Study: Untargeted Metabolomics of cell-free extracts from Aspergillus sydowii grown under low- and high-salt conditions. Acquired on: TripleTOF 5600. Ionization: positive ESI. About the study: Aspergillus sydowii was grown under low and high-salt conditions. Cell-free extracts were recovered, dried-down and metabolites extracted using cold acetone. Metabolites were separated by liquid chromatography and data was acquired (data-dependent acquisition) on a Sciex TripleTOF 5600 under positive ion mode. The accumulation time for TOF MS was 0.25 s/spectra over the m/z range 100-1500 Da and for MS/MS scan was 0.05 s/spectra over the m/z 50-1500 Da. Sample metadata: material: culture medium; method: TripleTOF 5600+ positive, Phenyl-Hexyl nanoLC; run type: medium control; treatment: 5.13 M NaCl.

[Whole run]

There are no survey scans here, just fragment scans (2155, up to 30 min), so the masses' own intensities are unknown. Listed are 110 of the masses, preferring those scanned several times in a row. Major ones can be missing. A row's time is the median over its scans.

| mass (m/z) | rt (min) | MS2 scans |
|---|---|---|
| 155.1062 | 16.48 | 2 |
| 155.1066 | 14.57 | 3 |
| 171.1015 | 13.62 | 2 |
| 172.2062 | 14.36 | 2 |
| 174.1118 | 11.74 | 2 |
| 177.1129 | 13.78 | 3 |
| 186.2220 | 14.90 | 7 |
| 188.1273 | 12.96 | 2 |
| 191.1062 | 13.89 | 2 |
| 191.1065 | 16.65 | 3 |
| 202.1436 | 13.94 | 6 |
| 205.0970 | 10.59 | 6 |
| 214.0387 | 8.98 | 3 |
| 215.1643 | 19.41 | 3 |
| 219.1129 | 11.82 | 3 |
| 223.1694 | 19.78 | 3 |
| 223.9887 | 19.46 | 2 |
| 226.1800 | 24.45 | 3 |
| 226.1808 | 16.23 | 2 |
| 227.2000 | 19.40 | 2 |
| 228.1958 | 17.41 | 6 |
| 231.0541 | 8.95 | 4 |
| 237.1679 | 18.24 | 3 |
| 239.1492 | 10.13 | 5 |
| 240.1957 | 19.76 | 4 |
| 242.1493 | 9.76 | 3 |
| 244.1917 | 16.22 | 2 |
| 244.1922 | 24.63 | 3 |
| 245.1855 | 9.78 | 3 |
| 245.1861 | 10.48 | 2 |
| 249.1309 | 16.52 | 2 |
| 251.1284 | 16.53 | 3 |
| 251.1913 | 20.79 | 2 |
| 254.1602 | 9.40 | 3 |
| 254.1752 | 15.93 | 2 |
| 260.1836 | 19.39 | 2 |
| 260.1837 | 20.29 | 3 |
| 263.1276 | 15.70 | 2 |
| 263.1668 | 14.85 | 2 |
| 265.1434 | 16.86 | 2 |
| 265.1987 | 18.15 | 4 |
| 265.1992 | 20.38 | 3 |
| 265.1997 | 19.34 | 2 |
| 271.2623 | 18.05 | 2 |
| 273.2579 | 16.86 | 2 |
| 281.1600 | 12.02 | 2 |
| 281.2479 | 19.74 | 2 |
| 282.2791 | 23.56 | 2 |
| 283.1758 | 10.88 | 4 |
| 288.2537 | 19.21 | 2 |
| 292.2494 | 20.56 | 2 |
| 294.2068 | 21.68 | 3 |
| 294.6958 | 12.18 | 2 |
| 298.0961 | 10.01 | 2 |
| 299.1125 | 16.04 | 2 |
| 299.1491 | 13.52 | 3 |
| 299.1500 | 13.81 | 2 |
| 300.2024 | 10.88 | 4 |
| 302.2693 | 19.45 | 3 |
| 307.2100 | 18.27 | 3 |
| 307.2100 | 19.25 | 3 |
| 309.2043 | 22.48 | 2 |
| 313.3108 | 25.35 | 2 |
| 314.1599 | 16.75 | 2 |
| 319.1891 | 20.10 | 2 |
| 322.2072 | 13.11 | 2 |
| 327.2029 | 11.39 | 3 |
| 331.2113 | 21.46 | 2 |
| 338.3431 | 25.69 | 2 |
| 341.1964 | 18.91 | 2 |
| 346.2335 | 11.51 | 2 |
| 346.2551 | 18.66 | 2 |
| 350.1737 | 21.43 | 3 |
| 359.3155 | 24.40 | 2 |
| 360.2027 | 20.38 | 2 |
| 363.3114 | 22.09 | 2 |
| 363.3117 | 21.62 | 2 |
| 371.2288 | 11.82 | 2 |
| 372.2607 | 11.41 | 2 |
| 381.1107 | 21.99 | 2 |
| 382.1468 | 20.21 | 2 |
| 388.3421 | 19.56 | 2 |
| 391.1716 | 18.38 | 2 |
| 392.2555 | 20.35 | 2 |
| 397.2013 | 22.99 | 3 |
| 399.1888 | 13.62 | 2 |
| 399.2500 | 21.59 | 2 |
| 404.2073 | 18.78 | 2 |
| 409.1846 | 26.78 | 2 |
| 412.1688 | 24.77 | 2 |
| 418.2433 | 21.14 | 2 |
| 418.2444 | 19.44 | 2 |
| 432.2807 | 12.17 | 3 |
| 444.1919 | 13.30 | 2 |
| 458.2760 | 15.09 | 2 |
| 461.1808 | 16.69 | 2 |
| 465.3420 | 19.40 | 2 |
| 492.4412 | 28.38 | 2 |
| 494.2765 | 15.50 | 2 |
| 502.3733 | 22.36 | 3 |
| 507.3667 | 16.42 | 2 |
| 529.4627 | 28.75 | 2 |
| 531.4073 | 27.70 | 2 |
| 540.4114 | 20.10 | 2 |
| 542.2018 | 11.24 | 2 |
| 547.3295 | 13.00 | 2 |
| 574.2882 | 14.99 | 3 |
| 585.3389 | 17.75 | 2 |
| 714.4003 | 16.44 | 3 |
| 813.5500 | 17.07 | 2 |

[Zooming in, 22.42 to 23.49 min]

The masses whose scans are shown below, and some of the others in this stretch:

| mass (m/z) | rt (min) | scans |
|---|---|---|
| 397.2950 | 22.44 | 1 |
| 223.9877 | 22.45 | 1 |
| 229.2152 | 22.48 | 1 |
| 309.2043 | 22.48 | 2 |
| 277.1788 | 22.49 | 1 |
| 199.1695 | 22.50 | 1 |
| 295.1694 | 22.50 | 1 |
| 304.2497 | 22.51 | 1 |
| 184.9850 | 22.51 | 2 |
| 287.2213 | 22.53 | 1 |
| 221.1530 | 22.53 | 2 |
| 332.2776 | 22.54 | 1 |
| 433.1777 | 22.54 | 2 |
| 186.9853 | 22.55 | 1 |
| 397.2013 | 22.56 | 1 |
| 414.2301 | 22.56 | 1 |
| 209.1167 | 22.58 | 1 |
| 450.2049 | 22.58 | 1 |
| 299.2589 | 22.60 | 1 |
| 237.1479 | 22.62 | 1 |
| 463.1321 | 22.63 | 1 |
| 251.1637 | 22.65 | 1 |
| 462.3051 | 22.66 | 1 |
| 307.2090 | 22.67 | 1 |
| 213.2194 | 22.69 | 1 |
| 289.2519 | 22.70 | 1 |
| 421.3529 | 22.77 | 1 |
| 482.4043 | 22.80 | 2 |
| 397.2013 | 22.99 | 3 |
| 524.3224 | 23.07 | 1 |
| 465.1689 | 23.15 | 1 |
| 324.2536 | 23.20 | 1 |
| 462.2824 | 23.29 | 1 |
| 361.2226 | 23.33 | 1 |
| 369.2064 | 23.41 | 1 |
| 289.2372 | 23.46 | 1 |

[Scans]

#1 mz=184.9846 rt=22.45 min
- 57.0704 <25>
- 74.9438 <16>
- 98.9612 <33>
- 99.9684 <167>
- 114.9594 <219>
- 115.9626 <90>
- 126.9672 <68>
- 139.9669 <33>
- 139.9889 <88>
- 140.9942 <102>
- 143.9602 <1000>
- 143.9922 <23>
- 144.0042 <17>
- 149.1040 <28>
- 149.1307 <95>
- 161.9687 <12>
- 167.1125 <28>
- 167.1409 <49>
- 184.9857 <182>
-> Likely inorganic or metal-containing ion. Confidence 0.80.

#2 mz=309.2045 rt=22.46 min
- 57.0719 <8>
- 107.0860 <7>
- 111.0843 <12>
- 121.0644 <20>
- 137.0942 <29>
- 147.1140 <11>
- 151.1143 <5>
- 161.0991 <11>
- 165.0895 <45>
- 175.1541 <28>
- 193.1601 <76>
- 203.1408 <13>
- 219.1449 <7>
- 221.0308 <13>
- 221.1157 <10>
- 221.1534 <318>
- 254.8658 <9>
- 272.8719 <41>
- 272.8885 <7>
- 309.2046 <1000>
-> Tentatively 2,2,4-Trimethyl-1,3-pentadienol diisobutyrate, CC(C)C(=O)OCC(C)(C)C(OC(=O)C(C)C)C(C)C (C16H30O4, [M+Na]+). A better scan would help confirm this. Confidence 0.57.
Peak formulas, by exact mass:
  309.2046: C16H30NaO4+ (precursor)
  203.1408: C12H20NaO+
  193.1601: C13H21O+
  165.0895: C8H14NaO2+
  137.0942: C7H14NaO+
  121.0644: C8H9O+
Possible structures for C16H30O4 [M+Na]+ (probability):
  2,2,4-Trimethyl-1,3-pentadienol diisobutyrate, CC(C)C(=O)OCC(C)(C)C(OC(=O)C(C)C)C(C)C, p=0.57
  2,4,4-trimethylpentane-1,3-diyl bis(2-methylpropanoate), CC(C)C(=O)OCC(C)C(OC(=O)C(C)C)C(C)(C)C, p=0.08
  something else, p=0.35

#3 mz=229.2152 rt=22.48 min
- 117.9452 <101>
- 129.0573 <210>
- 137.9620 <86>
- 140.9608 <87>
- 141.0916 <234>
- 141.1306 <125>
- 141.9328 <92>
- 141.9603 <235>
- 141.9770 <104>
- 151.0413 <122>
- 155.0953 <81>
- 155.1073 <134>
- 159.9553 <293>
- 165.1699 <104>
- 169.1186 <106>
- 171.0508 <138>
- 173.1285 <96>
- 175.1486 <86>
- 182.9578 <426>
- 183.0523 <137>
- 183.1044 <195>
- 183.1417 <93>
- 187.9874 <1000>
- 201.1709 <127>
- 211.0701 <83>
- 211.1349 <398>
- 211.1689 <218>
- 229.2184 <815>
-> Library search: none. Formula: undetermined.

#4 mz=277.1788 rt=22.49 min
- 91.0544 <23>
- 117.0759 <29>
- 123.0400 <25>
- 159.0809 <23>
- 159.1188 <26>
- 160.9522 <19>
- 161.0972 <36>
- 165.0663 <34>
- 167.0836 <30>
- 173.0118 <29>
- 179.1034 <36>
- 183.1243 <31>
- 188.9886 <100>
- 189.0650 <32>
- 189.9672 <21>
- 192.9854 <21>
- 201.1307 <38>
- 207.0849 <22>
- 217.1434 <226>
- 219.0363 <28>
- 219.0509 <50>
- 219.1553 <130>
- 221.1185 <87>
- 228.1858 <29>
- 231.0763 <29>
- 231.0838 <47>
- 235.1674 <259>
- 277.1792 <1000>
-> Best ion formula, uncertain: C17H25O3+. The call may need more than this one scan.

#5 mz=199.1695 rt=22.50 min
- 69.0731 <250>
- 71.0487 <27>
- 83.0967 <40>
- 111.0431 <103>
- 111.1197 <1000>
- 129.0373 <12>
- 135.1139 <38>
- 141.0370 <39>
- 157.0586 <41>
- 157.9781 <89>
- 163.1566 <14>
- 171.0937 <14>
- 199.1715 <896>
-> Ion formula C12H23O2+; adduct and structure open. A better scan would help confirm this. Some main peaks are unassigned, so the spectrum may be mixed.

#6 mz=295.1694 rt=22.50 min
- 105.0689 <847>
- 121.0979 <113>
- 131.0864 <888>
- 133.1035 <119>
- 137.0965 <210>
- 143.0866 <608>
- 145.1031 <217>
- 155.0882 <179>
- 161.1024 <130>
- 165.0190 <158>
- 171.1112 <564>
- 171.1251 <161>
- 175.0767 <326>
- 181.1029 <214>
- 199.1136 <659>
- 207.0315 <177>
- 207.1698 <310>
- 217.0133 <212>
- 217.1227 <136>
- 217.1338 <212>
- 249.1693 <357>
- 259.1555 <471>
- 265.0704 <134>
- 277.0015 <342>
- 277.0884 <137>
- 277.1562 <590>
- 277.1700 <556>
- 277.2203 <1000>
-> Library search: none. Formula: undetermined. Neutral losses: C6H6 to 217.1227. Small ions: 143.0866 C11H11+, 131.0864 C10H11+.

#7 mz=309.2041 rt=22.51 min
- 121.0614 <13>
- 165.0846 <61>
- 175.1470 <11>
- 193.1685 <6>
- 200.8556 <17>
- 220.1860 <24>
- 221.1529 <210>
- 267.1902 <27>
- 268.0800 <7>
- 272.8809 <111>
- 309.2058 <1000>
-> Tentatively 2,2,4-Trimethyl-1,3-pentadienol diisobutyrate, CC(C)C(=O)OCC(C)(C)C(OC(=O)C(C)C)C(C)C (C16H30O4, [M+Na]+).

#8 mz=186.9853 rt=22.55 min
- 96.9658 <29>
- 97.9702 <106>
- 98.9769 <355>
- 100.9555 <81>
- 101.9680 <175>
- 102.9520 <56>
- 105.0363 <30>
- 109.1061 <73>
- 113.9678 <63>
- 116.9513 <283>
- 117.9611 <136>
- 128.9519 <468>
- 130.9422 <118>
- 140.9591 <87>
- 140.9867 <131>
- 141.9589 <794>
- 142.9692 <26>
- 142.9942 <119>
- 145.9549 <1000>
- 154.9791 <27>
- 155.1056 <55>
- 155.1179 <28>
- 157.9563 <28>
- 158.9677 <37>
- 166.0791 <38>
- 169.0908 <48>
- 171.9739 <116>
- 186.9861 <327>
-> Likely inorganic or metal-containing ion. Confidence 0.80.

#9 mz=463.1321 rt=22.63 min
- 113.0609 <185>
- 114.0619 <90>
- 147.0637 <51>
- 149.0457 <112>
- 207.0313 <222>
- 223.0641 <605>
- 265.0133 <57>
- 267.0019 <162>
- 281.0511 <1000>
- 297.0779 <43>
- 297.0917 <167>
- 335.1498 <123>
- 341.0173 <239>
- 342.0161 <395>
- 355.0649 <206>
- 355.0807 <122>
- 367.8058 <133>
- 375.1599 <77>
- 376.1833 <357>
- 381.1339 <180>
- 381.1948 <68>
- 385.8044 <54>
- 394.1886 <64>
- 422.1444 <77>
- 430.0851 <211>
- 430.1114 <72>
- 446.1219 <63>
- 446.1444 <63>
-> Likely siloxane background ion. A better scan would help confirm this. Confidence 0.89.

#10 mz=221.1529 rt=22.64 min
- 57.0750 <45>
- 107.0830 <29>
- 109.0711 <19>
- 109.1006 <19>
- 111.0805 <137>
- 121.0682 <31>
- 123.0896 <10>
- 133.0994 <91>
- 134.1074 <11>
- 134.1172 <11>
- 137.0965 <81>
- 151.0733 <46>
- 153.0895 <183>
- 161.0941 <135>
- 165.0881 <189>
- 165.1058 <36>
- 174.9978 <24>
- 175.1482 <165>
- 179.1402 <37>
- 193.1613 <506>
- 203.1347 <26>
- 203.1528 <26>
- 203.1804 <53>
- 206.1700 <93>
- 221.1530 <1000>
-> Best ion formula, uncertain: C14H21O2+. A better scan would help confirm this.

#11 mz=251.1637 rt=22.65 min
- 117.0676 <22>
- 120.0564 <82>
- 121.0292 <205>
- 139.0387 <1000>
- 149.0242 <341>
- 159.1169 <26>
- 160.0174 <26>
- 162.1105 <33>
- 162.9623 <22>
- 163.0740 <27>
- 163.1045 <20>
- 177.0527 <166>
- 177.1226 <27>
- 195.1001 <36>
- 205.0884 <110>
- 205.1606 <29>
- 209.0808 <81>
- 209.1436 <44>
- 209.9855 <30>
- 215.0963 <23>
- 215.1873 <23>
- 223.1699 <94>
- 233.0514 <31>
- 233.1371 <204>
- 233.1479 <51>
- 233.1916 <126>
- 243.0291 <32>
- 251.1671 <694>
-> C15H23O3+; most likely C15H22O3 as [M+H]+. No structure assigned. Confidence 0.97. Likely class: Benzene and substituted derivatives.
Peak formulas, by exact mass:
  251.1671: C15H23O3+ (precursor)
  223.1699: C14H23O2+ (loss of CO)
  139.0387: C7H7O3+
  121.0292: C7H5O2+

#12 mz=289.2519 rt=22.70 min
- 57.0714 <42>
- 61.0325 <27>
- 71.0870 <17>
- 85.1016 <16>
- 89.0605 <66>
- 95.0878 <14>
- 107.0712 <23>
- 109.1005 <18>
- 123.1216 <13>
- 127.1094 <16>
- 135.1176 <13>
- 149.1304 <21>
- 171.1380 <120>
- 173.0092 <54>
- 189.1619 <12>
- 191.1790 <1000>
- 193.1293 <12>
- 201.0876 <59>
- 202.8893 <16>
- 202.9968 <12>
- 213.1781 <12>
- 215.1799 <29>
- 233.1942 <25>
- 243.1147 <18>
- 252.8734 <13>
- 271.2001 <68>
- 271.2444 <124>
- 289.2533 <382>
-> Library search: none. Formula candidates: C20H33O+, score 0.94. Assuming C20H33O+: assigned ions: 271.2444 C20H31+, 191.1790 C14H23+.

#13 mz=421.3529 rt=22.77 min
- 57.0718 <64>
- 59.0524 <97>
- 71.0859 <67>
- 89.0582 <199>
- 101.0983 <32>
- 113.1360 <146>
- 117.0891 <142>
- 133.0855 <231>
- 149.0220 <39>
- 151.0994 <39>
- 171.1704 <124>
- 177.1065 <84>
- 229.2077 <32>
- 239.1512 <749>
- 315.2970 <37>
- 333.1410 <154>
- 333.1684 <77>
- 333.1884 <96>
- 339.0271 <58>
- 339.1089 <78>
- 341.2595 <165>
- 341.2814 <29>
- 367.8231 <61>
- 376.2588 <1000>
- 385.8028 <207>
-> C23H49O6+; most likely C23H48O6 as [M+H]+. No structure assigned.

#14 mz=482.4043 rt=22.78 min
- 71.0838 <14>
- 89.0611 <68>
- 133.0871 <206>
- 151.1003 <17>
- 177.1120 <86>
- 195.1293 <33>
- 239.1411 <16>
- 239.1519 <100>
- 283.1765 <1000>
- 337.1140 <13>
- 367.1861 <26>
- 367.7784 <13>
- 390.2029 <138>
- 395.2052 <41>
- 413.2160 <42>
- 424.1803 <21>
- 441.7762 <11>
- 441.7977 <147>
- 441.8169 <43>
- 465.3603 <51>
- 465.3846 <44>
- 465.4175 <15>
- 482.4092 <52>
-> C25H56NO7+; most likely C25H52O7 as [M+NH4]+. No structure assigned. A better scan would help confirm this. Confidence 0.71.
Peak formulas, by exact mass:
  482.4092: C25H56NO7+ (precursor)
  283.1765: C12H27O7+
Possible structures for C25H52O7 [M+NH4]+ (probability):
  CCCCCCCCCCCCCOCCOCCOCCOCCOCCOCCO, p=0.18
  CCCCCCCCCCCC(C)OCCOCCOCCOCCOCCOCCO (in silico), p=0.06
  something else, p=0.76

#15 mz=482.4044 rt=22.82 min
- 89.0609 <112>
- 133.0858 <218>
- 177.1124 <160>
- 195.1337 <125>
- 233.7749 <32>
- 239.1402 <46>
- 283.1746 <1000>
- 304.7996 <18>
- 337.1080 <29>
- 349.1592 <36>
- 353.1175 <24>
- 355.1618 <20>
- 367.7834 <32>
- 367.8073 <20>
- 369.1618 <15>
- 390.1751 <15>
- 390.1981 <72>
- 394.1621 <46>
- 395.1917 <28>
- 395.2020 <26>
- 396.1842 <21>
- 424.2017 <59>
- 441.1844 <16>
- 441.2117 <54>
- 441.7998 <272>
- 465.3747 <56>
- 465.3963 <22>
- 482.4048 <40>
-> C25H56NO7+; most likely C25H52O7 as [M+NH4]+. No structure assigned. A better scan would help confirm this. Confidence 0.89.
Peak formulas, by exact mass:
  482.4048: C25H56NO7+ (precursor)
  283.1746: C12H27O7+
Possible structures for C25H52O7 [M+NH4]+ (probability):
  CCCCCCCCCCCCCOCCOCCOCCOCCOCCOCCO, p=0.21
  CCCCCCCCCCCC(C)OCCOCCOCCOCCOCCOCCO (in silico), p=0.07
  something else, p=0.72

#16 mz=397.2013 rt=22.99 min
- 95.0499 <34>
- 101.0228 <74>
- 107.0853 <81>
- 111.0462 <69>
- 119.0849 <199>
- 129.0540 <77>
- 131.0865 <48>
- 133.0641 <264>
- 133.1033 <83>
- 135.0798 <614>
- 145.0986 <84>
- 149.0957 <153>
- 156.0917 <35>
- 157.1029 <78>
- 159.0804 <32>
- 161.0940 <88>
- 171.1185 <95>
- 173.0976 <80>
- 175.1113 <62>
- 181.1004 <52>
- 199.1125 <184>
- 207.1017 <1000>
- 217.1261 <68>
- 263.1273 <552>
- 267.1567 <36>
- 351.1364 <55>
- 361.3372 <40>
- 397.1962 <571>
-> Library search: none. Formula: undetermined. Small ions: 171.1185 C13H15+, 157.1029 C12H13+.

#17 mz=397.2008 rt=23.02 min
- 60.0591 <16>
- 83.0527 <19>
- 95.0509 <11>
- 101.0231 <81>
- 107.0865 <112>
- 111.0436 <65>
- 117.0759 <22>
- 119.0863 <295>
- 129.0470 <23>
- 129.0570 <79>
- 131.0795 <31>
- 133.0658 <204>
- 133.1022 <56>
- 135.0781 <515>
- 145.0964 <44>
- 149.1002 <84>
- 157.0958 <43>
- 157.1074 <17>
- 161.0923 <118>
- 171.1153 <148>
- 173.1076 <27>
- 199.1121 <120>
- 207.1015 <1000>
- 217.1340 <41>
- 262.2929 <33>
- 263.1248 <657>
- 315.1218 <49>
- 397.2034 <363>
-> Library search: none. Formula: undetermined. Small ions: 161.0923 C6H13N2O3+, 133.1022 C10H13+, 119.0863 C9H11+, 107.0865 C8H11+.

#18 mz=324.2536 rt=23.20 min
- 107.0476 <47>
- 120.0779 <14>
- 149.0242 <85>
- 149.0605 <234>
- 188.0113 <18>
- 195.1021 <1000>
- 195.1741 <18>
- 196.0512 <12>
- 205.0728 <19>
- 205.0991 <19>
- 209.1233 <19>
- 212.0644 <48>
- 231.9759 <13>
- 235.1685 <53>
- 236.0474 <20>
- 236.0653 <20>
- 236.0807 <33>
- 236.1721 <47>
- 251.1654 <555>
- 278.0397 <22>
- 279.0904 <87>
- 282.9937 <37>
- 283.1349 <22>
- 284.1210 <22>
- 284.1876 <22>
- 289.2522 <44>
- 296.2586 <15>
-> C19H34NO3+; most likely C19H30O3 as [M+NH4]+. No structure assigned. Confidence 0.96.
Peak formulas, by exact mass:
  251.1654: C15H23O3+ (loss of C4H11N)
  235.1685: C15H23O2+ (loss of C4H11NO)
  195.1021: C11H15O3+
  149.0605: C9H9O2+
Possible structures for C19H30O3 [M+NH4]+ (probability):
  ethyl 3-(3,5-ditert-butyl-4-hydroxyphenyl)propanoate, CCOC(=O)CCc1cc(C(C)(C)C)c(O)c(C(C)(C)C)c1, p=0.48
  ethyl 3-[3,5-di(butan-2-yl)-4-hydroxyphenyl]propanoate, CCOC(=O)CCc1cc(C(C)CC)c(O)c(C(C)CC)c1, p=0.04
  something else, p=0.48

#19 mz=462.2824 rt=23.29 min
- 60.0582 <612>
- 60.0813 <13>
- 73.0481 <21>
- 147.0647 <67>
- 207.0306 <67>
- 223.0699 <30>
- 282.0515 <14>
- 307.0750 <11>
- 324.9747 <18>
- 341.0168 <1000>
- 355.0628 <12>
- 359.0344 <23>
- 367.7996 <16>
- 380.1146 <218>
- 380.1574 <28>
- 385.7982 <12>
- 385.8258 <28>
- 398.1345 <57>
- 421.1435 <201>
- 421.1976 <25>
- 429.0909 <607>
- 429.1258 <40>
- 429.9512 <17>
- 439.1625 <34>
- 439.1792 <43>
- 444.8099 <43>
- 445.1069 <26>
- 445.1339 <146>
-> Likely siloxane background ion. Confidence 0.95.

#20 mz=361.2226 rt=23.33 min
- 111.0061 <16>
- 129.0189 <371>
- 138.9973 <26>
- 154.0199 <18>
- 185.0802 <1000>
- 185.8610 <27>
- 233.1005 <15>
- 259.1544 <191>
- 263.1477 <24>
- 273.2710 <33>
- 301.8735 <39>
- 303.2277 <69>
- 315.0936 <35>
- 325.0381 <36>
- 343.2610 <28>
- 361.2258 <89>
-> Putatively Tributyl citrate (C18H32O7, [M+H]+): C(C(=O)OCCCC)C(O)(CC(=O)OCCCC)C(=O)OCCCC.
Peak formulas, by exact mass:
  361.2258: C18H33O7+ (precursor)
  259.1544: C13H23O5+
  185.0802: C9H13O4+
  129.0189: C5H5O4+

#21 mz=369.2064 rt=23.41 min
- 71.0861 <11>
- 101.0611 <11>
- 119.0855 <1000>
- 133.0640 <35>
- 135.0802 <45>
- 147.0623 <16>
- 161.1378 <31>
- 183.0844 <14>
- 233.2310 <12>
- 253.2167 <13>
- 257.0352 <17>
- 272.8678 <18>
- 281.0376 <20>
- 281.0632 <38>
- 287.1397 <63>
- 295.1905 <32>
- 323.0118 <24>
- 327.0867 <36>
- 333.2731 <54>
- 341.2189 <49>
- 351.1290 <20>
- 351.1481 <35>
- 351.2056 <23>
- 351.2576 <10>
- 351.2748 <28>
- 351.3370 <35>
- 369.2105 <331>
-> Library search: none. Formula candidates: C23H29O4+, score 0.23. Small ions: 119.0855 C9H11+.

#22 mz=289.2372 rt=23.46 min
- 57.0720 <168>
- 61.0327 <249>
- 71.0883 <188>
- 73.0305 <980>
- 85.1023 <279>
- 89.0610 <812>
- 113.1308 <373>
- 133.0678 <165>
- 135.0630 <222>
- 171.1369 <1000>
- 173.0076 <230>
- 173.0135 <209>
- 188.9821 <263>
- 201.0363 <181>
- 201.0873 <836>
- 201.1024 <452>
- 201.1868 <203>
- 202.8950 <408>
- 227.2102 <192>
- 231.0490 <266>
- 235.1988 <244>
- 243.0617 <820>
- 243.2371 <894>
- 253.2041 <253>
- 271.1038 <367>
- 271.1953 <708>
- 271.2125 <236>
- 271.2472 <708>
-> C16H33O4+; most likely C16H32O4 as [M+H]+. No structure assigned.

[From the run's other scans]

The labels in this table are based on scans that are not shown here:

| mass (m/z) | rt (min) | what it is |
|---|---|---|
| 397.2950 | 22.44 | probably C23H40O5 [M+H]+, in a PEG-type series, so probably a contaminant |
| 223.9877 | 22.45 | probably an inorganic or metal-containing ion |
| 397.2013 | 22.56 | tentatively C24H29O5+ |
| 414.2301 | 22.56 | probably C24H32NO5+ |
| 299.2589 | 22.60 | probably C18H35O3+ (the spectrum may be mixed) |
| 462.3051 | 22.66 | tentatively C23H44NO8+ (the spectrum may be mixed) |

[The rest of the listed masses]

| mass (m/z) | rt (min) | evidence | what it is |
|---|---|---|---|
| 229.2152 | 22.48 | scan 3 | unassigned |
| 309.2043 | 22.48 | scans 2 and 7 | tentatively 2,2,4-Trimethyl-1,3-pentadienol diisobutyrate, C16H30O4 [M+Na]+, usually a lab contaminant |
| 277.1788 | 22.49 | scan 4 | tentatively C17H25O3+ |
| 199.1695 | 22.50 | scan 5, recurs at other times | probably C12H23O2+ (the spectrum may be mixed) (perhaps background, or a peak's tail) |
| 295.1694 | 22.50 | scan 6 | unassigned |
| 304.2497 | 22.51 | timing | probably [M+NH4]+ of the molecule that gives 309.2043 (C16H30O4), usually a lab contaminant |
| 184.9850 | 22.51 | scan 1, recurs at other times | probably an inorganic or metal-containing ion (perhaps background, or a peak's tail) |
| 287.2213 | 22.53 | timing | probably [M+H]+ of the molecule that gives 309.2043 (C16H30O4), usually a lab contaminant |
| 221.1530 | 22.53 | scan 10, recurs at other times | tentatively C14H21O2+ (perhaps background, or a peak's tail) |
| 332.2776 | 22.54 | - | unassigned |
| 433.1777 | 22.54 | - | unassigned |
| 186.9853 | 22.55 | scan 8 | probably an inorganic or metal-containing ion |
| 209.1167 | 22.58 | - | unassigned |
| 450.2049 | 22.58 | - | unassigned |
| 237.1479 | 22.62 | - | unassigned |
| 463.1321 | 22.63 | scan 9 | probably a siloxane background ion |
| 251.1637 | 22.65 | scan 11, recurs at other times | probably C15H22O3 [M+H]+ (perhaps background, or a peak's tail) |
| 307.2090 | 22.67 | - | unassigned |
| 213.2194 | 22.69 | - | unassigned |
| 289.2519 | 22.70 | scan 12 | unassigned |
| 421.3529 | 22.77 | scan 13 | probably C23H48O6 [M+H]+ |
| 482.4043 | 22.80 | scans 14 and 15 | probably C25H52O7 [M+NH4]+ |
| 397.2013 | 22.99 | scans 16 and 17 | unassigned |
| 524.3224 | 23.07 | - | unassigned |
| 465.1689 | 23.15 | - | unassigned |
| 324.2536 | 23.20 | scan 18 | probably C19H30O3 [M+NH4]+ |
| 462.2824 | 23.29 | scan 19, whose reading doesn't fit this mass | unassigned |
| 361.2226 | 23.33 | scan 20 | putatively Tributyl citrate, C18H32O7 [M+H]+, usually a lab contaminant |
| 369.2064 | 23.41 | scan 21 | unassigned |
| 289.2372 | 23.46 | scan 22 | probably C16H32O4 [M+H]+ |

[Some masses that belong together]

- At 22.48 min, 3 masses probably come from one molecule, tentatively 2,2,4-Trimethyl-1,3-pentadienol diisobutyrate (C16H30O4), usually a lab contaminant: 309.2043 [M+Na]+, 287.2213 [M+H]+ and 304.2497 [M+NH4]+.